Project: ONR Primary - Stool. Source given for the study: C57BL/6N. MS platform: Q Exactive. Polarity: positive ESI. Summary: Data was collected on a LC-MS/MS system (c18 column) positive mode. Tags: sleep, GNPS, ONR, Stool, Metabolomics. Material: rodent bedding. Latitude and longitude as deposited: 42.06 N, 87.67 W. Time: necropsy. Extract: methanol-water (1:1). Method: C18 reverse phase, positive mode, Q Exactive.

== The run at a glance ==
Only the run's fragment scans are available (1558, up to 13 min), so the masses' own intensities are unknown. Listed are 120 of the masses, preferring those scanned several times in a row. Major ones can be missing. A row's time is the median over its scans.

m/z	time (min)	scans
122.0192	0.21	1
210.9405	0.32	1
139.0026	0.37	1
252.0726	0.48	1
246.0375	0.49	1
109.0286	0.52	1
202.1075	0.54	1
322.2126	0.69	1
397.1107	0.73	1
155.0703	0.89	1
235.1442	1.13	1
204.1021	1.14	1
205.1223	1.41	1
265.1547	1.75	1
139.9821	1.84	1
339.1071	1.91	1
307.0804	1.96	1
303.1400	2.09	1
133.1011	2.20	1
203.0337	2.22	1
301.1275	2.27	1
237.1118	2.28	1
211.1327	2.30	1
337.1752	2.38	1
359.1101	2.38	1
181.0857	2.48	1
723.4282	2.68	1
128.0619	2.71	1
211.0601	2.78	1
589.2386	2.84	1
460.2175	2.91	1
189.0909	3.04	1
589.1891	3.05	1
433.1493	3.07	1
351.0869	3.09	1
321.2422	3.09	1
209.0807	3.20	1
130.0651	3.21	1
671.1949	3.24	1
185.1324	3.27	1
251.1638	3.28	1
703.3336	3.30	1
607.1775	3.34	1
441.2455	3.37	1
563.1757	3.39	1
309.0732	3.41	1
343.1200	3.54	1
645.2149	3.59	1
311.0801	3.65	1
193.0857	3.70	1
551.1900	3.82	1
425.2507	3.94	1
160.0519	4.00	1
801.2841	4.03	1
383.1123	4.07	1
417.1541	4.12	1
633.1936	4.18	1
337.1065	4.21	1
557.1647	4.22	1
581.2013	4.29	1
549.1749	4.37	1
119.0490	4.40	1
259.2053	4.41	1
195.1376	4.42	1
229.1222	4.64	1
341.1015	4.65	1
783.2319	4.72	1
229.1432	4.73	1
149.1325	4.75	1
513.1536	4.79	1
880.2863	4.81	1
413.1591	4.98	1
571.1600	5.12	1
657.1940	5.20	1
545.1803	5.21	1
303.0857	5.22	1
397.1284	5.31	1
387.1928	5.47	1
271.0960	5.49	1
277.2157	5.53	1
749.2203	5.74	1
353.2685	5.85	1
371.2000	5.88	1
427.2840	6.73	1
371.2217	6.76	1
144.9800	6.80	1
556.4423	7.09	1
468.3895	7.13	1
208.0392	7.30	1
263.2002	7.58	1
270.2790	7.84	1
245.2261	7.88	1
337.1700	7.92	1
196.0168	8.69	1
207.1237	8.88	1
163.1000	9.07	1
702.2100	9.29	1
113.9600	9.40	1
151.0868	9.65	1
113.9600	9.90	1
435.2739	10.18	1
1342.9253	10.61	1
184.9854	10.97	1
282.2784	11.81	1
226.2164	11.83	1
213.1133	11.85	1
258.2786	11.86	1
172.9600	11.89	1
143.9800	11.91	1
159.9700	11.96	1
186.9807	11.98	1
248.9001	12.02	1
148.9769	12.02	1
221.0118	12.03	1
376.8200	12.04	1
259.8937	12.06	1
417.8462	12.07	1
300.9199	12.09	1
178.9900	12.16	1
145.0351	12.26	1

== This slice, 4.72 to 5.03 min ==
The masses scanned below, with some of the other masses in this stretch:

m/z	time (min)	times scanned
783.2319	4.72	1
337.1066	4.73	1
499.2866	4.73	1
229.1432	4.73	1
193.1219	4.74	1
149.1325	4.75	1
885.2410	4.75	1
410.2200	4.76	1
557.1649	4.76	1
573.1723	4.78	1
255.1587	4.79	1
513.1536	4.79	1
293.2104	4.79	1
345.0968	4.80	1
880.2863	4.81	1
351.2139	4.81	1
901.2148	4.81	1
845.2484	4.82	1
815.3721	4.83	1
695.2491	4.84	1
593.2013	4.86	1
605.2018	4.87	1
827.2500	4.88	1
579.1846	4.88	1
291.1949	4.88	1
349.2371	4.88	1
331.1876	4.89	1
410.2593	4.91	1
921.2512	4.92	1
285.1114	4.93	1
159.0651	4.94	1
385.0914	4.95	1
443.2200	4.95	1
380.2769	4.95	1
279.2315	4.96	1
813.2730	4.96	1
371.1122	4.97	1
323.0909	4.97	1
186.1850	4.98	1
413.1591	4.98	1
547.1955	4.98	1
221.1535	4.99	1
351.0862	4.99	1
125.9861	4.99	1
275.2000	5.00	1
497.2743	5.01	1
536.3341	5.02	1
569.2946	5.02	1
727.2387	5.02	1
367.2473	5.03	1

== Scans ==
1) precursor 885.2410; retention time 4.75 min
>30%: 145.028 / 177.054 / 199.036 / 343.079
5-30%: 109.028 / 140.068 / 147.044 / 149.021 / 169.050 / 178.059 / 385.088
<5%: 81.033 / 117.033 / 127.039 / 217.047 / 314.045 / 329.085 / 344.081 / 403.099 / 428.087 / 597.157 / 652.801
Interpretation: Tentatively COc1cc(C=CC(=O)OCC2OC(COC(C)=O)(OC3OC(COC(C)=O)C(O)C(OC(C)=O)C3OC(C)=O)C(OC(=O)C=Cc3ccc(O)c(OC)c3)C2O)ccc1O or a related isomer (C40H46O21, [M+Na]+). Likely class: Carboxylic acids and derivatives.
Peak assignments:
109.028: C6H5O2+
145.028: C9H5O2+
147.044: C9H7O2+
149.021: C6H6NaO3+
169.050: C8H9O4+
177.054: C10H9O3+
199.036: C10H8NaO3+
343.079: C16H16NaO7+
385.088: C18H18NaO8+

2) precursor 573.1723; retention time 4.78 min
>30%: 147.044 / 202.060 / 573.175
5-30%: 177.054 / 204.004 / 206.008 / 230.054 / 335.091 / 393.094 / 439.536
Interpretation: Formula: undetermined. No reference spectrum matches.

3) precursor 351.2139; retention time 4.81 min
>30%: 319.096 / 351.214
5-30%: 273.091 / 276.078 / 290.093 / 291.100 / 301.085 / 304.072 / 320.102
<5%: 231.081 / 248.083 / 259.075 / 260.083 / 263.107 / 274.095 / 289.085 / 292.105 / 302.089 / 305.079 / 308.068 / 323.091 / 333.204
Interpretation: Tentative composition C18H32NaO5+. A better scan would help confirm this.

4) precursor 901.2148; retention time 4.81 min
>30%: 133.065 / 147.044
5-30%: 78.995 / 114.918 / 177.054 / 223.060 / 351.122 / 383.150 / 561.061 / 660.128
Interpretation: Comes out with scan 1, and together they fit one molecule, C40H46O21, as [M+Na]+ there and [M+K]+ here. Tentatively COc1cc(C=CC(=O)OCC2OC(COC(C)=O)(OC3OC(COC(C)=O)C(O)C(OC(C)=O)C3OC(C)=O)C(OC(=O)C=Cc3ccc(O)c(OC)c3)C2O)ccc1O or a related isomer (C40H46O21, [M+K]+). This ion alone may not settle the call.
Peak assignments:
78.995: C3H4K+
133.065: C9H9O+
147.044: C9H7O2+
177.054: C10H9O3+
223.060: C11H11O5+
351.122: C21H19O5+
383.150: C22H23O6+

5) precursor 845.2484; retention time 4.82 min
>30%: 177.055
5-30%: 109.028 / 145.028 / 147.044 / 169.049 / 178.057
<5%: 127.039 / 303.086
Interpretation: Elutes with scan 1, and together they fit one molecule, C40H46O21, as [M+Na]+ there and [M+H-H2O]+ here. The ion is then C40H45O20+.
Peak assignments:
109.028: C6H5O2+
145.028: C9H5O2+
147.044: C9H7O2+
169.049: C8H9O4+
177.055: C10H9O3+

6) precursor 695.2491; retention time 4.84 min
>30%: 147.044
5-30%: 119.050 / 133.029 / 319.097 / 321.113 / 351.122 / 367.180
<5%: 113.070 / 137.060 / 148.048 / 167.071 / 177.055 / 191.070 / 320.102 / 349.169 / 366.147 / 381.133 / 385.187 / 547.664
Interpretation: Candidate ion formulas, none certain: C28H43N2O18+, score 0.34. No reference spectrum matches.

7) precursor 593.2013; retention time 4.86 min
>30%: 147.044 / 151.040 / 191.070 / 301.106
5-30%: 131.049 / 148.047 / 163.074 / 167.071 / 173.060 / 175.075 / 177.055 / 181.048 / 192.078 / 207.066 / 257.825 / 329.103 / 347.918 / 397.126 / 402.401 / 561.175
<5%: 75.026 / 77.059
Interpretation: Tentative composition C32H33O11+. This ion alone may not settle the call.
Peak assignments:
77.059: C3H9O2+
131.049: C9H7O+
147.044: C9H7O2+
151.040: C8H7O3+
163.074: C10H11O2+
167.071: C9H11O3+
173.060: C11H9O2+
175.075: C11H11O2+
177.055: C10H9O3+
191.070: C11H11O3+
192.078: C11H12O3+•
207.066: C11H11O4+
301.106: C17H17O5+
329.103: C18H17O6+
561.175: C31H29O10+

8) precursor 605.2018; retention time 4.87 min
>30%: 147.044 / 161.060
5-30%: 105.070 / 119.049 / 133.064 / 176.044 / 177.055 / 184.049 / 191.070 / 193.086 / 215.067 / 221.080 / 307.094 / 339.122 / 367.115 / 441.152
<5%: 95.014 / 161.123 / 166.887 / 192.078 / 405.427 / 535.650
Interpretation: Tentative composition C33H33O11+.
Peak assignments:
105.070: C8H9+
119.049: C8H7O+
133.064: C9H9O+
147.044: C9H7O2+
161.060: C10H9O2+
177.055: C10H9O3+
191.070: C11H11O3+
193.086: C11H13O3+
221.080: C12H13O4+
339.122: C20H19O5+

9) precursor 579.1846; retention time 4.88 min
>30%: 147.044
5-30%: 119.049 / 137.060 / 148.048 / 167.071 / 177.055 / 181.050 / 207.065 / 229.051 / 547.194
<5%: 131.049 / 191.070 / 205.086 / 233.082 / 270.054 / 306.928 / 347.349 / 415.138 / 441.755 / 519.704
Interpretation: Small ions: 167.071 C9H11O3+, 137.060 C8H9O2+. Formula: undetermined. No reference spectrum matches.

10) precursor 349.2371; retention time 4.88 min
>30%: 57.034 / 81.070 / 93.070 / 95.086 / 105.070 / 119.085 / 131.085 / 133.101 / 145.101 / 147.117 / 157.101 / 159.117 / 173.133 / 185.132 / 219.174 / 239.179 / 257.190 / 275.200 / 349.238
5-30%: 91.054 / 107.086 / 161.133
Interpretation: Tentatively the lipid MG 18:4;O (C21H34O5, [M+H-H2O]+).
Peak assignments:
57.034: C3H5O+
81.070: C6H9+
91.054: C7H7+
93.070: C7H9+
95.086: C7H11+
105.070: C8H9+
107.086: C8H11+
119.085: C9H11+
131.085: C10H11+
133.101: C10H13+
145.101: C11H13+
147.117: C11H15+
157.101: C12H13+
159.117: C12H15+
161.133: C12H17+
173.133: C13H17+
185.132: C14H17+
219.174: C15H23O+
239.179: C18H23+
257.190: C18H25O+
275.200: C18H27O2+
349.238: C21H33O4+ precursor

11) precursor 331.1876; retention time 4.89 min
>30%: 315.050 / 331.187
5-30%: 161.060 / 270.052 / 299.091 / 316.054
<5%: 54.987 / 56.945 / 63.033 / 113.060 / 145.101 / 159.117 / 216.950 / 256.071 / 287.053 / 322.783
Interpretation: Tentative composition C18H28NaO4+. This ion alone may not settle the call.

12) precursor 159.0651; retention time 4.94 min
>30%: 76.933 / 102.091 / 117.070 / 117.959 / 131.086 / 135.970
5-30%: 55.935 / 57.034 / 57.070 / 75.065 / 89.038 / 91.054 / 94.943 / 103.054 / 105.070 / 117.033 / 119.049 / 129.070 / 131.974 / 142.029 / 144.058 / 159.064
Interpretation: Reads as inorganic or metal-containing ion. A better scan would help confirm this.

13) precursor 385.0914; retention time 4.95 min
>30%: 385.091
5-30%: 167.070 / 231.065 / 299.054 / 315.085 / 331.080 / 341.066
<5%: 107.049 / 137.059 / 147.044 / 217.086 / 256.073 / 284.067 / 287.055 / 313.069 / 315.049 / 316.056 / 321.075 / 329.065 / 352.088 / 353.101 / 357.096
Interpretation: Tentative composition C20H17O8+.
Peak assignments:
107.049: C7H7O+
137.059: C8H9O2+
147.044: C9H7O2+
167.070: C9H11O3+
217.086: C13H13O3+
231.065: C13H11O4+
256.073: C15H12O4+•
284.067: C16H12O5+•
287.055: C15H11O6+
299.054: C16H11O6+
315.049: C16H11O7+
315.085: C17H15O6+
321.075: C19H13O5+
329.065: C17H13O7+
331.080: C17H15O7+
341.066: C18H13O7+
357.096: C19H17O7+
385.091: C20H17O8+ precursor
Candidates for C20H16O8 [M+H]+, with the chance of each:
COc1cc(O)c2c(=O)c3c(OC)cc4c(c3oc2c1OC)C1C=COC1O4, p=0.11
other, p=0.89

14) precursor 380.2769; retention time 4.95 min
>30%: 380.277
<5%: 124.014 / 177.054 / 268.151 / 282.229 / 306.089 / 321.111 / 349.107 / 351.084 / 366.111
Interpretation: Ion formula C20H39NNaO4+; adduct and structure open. This ion alone may not settle the call.

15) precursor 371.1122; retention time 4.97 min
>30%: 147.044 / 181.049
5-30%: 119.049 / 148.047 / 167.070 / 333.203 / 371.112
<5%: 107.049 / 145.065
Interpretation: Tentative composition C20H19O7+.
Peak assignments:
119.049: C8H7O+
147.044: C9H7O2+
167.070: C9H11O3+
181.049: C9H9O4+
371.112: C20H19O7+ precursor

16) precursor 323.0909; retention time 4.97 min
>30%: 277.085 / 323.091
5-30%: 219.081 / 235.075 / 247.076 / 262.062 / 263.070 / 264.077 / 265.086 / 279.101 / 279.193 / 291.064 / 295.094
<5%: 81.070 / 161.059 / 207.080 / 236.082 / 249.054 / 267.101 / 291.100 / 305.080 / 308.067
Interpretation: C19H15O5+; most likely C19H14O5 as [M+H]+. No structure assigned.
Peak assignments:
161.059: C10H9O2+
207.080: C15H11O+
219.081: C16H11O+
235.075: C16H11O2+
247.076: C17H11O2+
249.054: C16H9O3+
262.062: C17H10O3+•
263.070: C17H11O3+
265.086: C17H13O3+
267.101: C17H15O3+
277.085: C18H13O3+
279.101: C18H15O3+
305.080: C19H13O4+
323.091: C19H15O5+ precursor

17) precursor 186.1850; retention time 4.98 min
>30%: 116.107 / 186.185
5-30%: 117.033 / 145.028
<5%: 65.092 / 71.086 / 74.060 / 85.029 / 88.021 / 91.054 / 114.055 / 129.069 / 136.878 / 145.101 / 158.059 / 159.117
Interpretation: C11H24NO+; most likely C11H23NO as [M+H]+. No structure assigned. A better scan would help confirm this.
Peak assignments:
71.086: C5H11+
116.107: C6H14NO+
186.185: C11H24NO+ precursor

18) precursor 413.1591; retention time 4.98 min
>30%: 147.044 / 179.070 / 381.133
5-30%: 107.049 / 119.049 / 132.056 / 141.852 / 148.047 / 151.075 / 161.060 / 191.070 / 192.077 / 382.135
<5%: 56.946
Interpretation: Tentative composition C23H25O7+.
Peak assignments:
107.049: C7H7O+
119.049: C8H7O+
147.044: C9H7O2+
151.075: C9H11O2+
161.060: C10H9O2+
179.070: C10H11O3+
191.070: C11H11O3+
192.077: C11H12O3+•
381.133: C22H21O6+

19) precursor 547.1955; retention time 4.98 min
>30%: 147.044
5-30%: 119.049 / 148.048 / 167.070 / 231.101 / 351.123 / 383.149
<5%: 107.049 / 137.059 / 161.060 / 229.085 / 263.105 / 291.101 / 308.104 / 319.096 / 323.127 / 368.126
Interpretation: C31H31O9+; most likely C31H30O9 as [M+H]+. No structure assigned.
Peak assignments:
107.049: C7H7O+
119.049: C8H7O+
147.044: C9H7O2+
167.070: C9H11O3+
229.085: C14H13O3+
231.101: C14H15O3+
291.101: C19H15O3+
351.123: C21H19O5+
383.149: C22H23O6+

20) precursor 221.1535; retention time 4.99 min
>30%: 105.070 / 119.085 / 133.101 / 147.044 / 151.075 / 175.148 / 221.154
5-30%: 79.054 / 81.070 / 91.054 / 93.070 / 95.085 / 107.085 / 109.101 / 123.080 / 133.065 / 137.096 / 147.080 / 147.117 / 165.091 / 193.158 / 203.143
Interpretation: Ion formula C14H21O2+; adduct and structure open.
Peak assignments:
79.054: C6H7+
81.070: C6H9+
91.054: C7H7+
93.070: C7H9+
95.085: C7H11+
105.070: C8H9+
107.085: C8H11+
109.101: C8H13+
119.085: C9H11+
123.080: C8H11O+
133.065: C9H9O+
133.101: C10H13+
137.096: C9H13O+
147.080: C10H11O+
147.117: C11H15+
151.075: C9H11O2+
165.091: C10H13O2+
175.148: C13H19+
193.158: C13H21O+
203.143: C14H19O+
221.154: C14H21O2+ precursor

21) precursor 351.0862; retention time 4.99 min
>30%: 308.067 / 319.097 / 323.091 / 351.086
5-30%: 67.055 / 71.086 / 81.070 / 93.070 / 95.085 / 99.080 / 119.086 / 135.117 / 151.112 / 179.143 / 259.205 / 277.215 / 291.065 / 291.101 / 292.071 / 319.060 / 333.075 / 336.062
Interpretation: Tentative composition C20H15O6+.

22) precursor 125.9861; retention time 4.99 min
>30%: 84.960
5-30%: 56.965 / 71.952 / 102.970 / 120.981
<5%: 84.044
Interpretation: Reads as calcium adduct ion (CaC3H4NO2+).

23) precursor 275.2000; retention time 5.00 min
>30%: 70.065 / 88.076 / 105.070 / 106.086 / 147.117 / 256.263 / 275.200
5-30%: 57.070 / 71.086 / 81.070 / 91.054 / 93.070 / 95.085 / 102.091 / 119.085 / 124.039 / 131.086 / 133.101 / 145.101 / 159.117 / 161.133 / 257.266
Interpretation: Small ions: 161.133 C12H17+, 159.117 C12H15+, 147.117 C11H15+, 145.101 C11H13+, 133.101 C10H13+, 131.086 C10H11+, 119.085 C9H11+, 105.070 C8H9+, 95.085 C7H11+, 93.070 C7H9+, 91.054 C7H7+, 81.070 C6H9+, 71.086 C5H11+, 70.065 C4H8N+, 57.070 C4H9+. Commonly read as 91.054 (benzyl or tropylium), 70.065 (proline immonium), though other structures fit. Formula: undetermined. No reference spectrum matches.

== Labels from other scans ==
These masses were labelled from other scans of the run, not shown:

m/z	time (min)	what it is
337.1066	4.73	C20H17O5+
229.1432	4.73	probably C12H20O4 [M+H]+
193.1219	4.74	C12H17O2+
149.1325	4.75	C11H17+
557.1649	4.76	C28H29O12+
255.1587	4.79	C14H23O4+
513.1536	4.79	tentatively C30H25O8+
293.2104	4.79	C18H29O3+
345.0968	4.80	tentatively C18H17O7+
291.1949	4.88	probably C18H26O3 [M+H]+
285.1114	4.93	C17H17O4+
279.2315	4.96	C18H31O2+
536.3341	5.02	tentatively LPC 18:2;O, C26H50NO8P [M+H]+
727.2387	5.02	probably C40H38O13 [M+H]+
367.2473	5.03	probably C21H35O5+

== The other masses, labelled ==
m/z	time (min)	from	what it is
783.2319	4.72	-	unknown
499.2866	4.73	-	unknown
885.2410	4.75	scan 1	tentatively COc1cc(C=CC(=O)OCC2OC(COC(C)=O)(OC3OC(COC(C)=O)C(O)C(OC(C)=O)C3OC(C)=O)C(OC(=O)C=Cc3ccc(O)c(OC)c3)C2O)ccc1O or an isomer, C40H46O21 [M+Na]+
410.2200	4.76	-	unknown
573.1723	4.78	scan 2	unknown
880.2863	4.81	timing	probably [M+NH4]+ of the molecule that gives 885.2410 (C40H46O21)
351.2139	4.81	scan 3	tentatively C18H32NaO5+
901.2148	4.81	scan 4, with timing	probably [M+K]+ of the molecule that gives 885.2410 (C40H46O21)
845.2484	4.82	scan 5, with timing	probably [M+H-H2O]+ of the molecule that gives 885.2410 (C40H46O21)
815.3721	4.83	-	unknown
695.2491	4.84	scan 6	unknown
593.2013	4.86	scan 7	tentatively C32H33O11+
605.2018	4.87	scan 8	tentatively C33H33O11+
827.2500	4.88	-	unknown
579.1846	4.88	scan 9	unknown
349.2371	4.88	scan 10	tentatively MG 18:4;O, C21H34O5 [M+H-H2O]+
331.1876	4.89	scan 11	tentatively C18H28NaO4+
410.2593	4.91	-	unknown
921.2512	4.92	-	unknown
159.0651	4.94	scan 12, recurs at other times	probably an inorganic or metal-containing ion (perhaps background, or a peak's tail)
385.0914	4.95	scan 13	tentatively C20H17O8+
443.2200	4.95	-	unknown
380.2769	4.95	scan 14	probably C20H39NNaO4+
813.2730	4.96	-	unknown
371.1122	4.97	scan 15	tentatively C20H19O7+
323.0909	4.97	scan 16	probably C19H14O5 [M+H]+
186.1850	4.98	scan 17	probably C11H23NO [M+H]+
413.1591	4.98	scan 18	tentatively C23H25O7+
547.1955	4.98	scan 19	probably C31H30O9 [M+H]+
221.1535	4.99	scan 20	C14H21O2+
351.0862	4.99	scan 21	tentatively C20H15O6+
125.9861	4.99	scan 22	probably a calcium adduct ion
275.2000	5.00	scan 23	unknown
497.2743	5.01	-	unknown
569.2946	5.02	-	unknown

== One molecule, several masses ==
- At 4.75 min, 4 masses probably come from one molecule, tentatively COc1cc(C=CC(=O)OCC2OC(COC(C)=O)(OC3OC(COC(C)=O)C(O)C(OC(C)=O)C3OC(C)=O)C(OC(=O)C=Cc3ccc(O)c(OC)c3)C2O)ccc1O or an isomer (C40H46O21): 885.2410 [M+Na]+, 880.2863 [M+NH4]+, 901.2148 [M+K]+ and 845.2484 [M+H-H2O]+.